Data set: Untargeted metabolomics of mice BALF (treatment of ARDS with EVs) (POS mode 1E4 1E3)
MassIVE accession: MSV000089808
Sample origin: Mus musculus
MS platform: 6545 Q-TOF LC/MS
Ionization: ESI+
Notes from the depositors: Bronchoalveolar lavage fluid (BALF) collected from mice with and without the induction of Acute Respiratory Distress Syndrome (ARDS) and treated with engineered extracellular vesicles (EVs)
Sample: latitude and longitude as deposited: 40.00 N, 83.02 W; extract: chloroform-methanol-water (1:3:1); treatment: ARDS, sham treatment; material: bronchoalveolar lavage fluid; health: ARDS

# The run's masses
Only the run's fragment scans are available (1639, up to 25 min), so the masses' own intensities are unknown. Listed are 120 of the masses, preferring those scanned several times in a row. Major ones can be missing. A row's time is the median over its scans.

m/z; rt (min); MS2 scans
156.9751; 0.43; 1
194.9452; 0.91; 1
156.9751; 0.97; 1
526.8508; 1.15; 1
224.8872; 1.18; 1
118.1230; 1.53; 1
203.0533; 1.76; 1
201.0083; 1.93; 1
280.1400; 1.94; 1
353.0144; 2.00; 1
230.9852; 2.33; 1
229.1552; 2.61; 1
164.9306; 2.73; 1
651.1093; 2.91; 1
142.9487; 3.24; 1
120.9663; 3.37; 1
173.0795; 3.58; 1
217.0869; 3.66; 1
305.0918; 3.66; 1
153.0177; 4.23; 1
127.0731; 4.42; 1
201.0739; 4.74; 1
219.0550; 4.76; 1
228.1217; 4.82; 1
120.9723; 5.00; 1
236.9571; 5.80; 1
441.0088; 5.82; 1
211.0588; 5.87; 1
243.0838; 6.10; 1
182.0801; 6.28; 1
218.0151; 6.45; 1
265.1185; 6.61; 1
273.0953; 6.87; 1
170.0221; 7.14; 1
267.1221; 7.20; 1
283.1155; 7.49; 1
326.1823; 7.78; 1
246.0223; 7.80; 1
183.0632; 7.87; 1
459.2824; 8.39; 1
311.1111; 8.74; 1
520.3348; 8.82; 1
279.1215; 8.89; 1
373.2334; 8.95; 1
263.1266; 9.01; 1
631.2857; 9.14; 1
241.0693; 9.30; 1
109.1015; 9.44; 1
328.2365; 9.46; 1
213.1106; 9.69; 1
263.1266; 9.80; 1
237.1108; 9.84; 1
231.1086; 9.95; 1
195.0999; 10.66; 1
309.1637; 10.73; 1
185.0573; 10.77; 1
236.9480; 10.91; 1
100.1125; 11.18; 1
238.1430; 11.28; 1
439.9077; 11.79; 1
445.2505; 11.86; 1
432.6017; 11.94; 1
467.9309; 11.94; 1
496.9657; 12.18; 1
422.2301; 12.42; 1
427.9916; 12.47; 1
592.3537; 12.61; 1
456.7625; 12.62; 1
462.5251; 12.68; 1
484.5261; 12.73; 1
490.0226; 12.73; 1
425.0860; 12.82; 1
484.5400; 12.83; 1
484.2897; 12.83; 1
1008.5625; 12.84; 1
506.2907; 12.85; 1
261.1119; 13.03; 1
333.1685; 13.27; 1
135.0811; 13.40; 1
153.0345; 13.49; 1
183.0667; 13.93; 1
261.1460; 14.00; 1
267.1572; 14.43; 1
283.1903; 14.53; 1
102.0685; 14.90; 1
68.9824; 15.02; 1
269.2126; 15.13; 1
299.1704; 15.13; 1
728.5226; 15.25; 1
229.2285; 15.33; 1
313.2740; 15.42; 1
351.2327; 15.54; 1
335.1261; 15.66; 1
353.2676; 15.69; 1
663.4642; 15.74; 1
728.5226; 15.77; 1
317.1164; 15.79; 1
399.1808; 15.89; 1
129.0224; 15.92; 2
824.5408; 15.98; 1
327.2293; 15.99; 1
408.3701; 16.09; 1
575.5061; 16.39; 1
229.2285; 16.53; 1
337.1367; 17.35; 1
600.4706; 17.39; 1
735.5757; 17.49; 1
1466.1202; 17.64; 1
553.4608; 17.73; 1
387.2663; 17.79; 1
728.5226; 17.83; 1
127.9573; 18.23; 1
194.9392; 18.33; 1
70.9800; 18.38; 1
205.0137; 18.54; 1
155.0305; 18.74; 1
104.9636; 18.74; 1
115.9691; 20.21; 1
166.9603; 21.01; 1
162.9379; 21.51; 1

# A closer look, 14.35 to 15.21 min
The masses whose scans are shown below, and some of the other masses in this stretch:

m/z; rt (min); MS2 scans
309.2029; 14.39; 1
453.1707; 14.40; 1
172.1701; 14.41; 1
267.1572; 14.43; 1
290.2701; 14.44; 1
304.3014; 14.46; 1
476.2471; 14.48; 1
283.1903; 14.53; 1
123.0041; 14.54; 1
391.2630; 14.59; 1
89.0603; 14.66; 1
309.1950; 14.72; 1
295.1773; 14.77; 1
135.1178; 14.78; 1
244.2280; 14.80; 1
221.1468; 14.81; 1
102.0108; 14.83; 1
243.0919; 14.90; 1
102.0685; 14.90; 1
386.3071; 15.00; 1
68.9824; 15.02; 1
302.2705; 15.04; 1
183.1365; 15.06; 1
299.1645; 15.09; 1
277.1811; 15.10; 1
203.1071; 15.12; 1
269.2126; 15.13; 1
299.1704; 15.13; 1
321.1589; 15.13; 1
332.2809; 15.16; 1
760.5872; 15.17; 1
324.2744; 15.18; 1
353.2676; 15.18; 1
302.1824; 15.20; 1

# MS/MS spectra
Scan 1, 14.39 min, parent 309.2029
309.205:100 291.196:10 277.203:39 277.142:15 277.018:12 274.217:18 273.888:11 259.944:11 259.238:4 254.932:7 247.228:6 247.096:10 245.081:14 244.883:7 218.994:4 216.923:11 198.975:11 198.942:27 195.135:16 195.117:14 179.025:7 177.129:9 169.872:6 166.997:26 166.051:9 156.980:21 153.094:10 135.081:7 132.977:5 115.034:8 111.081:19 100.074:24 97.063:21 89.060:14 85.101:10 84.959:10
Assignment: Not annotated.

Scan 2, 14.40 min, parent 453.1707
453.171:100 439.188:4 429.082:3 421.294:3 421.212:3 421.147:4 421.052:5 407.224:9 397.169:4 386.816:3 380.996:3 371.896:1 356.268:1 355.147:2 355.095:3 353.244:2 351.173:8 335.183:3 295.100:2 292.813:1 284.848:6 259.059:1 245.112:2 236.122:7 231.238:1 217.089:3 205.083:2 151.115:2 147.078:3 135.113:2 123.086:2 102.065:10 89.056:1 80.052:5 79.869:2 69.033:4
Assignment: Mass differences fit CH4O to 421.147.

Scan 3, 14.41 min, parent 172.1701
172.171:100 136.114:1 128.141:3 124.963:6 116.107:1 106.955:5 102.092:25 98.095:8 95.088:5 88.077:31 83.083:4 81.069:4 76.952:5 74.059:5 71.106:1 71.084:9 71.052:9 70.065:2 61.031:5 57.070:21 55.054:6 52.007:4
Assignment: Ion C10H22NO+, likely [M+H]+ of C10H21NO; structure open. This scan alone may not settle the call. Confidence 0.92.
Annotated peaks: 172.171 = precursor; 102.092 = C5H12NO+ (loss of C5H10); 88.077 = C4H10NO+ (loss of C6H12); 71.084 = C5H11+; 70.065 = C4H8N+; 57.070 = C4H9+; 55.054 = C4H7+
Candidates for C10H21NO [M+H]+, with the chance of each: Decanamide, CCCCCCCCCC(N)=O, p=18%; something else, p=82%

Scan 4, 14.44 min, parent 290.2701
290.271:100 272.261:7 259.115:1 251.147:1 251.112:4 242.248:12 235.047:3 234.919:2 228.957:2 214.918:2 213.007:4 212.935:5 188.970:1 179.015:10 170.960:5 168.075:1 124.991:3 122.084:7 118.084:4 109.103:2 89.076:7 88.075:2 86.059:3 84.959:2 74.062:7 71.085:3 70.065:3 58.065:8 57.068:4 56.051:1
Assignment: Ion C16H36NO3+, likely [M+H]+ of C16H35NO3; structure open.

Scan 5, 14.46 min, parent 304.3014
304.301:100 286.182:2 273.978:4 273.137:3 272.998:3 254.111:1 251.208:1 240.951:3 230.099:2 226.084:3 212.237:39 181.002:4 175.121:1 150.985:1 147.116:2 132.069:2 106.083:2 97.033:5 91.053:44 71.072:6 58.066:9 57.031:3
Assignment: Composition C21H38N+; not identified further. Confidence 0.97. Class: Benzene and substituted derivatives. This scan alone may not settle the call.
Annotated peaks: 304.301 = precursor; 212.237 = C14H30N+ (loss of C7H8); 147.116 = C11H15+; 58.066 = C3H8N+

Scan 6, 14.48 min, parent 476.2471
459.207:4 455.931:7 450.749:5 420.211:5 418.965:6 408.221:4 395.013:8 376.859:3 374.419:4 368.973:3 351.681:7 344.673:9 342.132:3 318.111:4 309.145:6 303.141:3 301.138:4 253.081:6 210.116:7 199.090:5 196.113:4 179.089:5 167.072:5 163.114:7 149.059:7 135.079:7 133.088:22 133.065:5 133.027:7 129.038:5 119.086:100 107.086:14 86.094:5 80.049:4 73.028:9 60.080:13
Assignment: No confident match or formula.

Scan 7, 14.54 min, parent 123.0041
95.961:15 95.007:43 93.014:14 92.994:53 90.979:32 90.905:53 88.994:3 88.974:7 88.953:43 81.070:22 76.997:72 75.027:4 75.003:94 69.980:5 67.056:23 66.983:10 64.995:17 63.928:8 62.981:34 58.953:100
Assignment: Reads as inorganic or metal-containing ion. This scan alone may not settle the call. Confidence 0.75.

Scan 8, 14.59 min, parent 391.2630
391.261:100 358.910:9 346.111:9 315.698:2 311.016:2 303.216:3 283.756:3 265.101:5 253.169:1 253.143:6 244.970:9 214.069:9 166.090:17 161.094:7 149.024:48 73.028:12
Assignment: Composition C25H36NaO2+; not identified further. Another ion of the same compound would help confirm this.

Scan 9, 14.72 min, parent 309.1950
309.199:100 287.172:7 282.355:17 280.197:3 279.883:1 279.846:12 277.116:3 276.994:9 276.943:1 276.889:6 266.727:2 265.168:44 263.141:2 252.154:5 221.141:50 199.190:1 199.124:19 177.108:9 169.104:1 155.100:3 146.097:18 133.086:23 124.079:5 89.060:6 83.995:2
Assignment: Unknown.

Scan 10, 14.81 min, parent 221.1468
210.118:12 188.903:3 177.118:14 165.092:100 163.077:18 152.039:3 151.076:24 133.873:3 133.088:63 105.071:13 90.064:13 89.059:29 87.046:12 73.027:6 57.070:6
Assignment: Unknown.

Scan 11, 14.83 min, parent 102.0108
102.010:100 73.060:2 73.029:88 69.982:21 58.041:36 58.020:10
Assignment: Reads as inorganic or metal-containing ion. This scan alone may not settle the call. Confidence 0.77.

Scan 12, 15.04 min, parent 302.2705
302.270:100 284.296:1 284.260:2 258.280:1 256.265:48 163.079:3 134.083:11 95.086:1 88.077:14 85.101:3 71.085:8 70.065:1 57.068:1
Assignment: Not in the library, but it fragments like a known compound (CCCCCCCCCCCCNC(CO)C(=O)O) offset by +28.0313 = +C2H4. Likely C17H35NO3, observed as [M+H]+. Most simply C2H4 more (chain two carbons longer, or two methyls), position undetermined. The link is tentative.
Annotated peaks: 302.270 = precursor; 284.260 = C17H34NO2+ (loss of H2O); 256.265 = C16H34NO+ (loss of CH2O2); 134.083 = C5H12NO3+; 88.077 = C4H10NO+; 85.101 = C6H13+; 71.085 = C5H11+; 70.065 = C4H8N+

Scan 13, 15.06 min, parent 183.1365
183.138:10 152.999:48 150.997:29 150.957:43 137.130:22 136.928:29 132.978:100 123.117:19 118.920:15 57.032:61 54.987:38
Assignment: Mass differences fit CH2O2 to 137.130.

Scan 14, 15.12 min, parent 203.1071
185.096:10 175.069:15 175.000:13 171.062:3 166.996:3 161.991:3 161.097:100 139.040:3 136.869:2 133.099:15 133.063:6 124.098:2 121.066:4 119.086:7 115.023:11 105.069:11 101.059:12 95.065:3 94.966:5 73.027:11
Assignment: Ion C13H15O2+, likely [M+H]+ of C13H14O2; structure open. Confidence 0.82.
Annotated peaks: 185.096 = C13H13O+ (loss of H2O); 161.097 = C11H13O+ (loss of C2H2O); 119.086 = C9H11+ (loss of C4H4O2); 105.069 = C8H9+ (loss of C5H6O2); 101.059 = C5H9O2+; 73.027 = C3H5O2+
Candidates for C13H14O2 [M+H]+, with the chance of each: octadecanoyl-[ACP], C=C(C)C1Cc2cc(C(C)=O)ccc2O1, p=22%; CC1=CC2CC3C=CC(=O)C3(C)C2C1=O, p=5%; something else, p=73%

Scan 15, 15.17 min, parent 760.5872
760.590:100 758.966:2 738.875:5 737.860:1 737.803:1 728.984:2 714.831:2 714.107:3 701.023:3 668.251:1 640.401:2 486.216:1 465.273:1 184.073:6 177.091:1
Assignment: Level 3: PC 34:1 | C42H82NO8P | [M+H]+. Only the total of carbons and double bonds is known.
Annotated peaks: 760.590 = precursor; 184.073 = C5H15NO4P+; 177.091 = C11H13O2+

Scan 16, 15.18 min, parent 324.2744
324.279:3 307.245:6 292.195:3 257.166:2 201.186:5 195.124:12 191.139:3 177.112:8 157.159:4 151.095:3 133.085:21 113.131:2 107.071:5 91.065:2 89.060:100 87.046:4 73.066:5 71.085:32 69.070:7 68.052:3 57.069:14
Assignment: Tentatively CCCCCCCCOCCOCCOCCOCCO (C16H34O5, [M+NH4]+). Confidence 0.62.
Annotated peaks: 324.279 = precursor; 195.124 = C8H19O5+; 177.112 = C8H17O4+; 157.159 = C10H21O+; 133.085 = C6H13O3+; 107.071 = C4H11O3+; 89.060 = C4H9O2+; 73.066 = C4H9O+; 71.085 = C5H11+; 69.070 = C5H9+; 57.069 = C4H9+
Candidates for C16H34O5 [M+NH4]+, with the chance of each: CCCCCCCCOCCOCCOCCOCCO, p=62%; something else, p=38%

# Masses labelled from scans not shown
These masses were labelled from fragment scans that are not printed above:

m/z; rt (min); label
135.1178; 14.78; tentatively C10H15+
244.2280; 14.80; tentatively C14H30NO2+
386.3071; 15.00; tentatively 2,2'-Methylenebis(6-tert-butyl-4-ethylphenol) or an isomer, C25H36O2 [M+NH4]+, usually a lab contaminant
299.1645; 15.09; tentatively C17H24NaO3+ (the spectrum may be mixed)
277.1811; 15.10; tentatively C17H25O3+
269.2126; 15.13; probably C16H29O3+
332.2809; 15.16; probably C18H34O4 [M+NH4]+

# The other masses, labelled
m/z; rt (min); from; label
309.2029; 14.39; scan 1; unknown
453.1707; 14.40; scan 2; unknown
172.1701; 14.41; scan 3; probably C10H21NO [M+H]+
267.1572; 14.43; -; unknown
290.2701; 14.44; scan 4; probably C16H35NO3 [M+H]+
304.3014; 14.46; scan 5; probably C21H38N+
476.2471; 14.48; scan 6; unknown
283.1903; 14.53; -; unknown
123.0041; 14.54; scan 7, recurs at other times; probably an inorganic or metal-containing ion (perhaps background, or a peak's tail)
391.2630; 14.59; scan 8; probably C25H36NaO2+
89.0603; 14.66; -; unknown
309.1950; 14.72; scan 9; unknown
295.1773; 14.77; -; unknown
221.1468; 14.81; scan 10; unknown
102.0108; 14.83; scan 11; probably an inorganic or metal-containing ion
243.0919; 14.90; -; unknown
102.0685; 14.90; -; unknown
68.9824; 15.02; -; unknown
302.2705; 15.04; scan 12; probably C17H35NO3 [M+H]+
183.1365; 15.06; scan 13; unknown
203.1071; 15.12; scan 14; probably C13H14O2 [M+H]+
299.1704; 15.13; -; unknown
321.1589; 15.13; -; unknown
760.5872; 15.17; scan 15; PC 34:1, C42H82NO8P [M+H]+
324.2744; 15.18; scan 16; tentatively CCCCCCCCOCCOCCOCCOCCO, C16H34O5 [M+NH4]+, usually a lab contaminant
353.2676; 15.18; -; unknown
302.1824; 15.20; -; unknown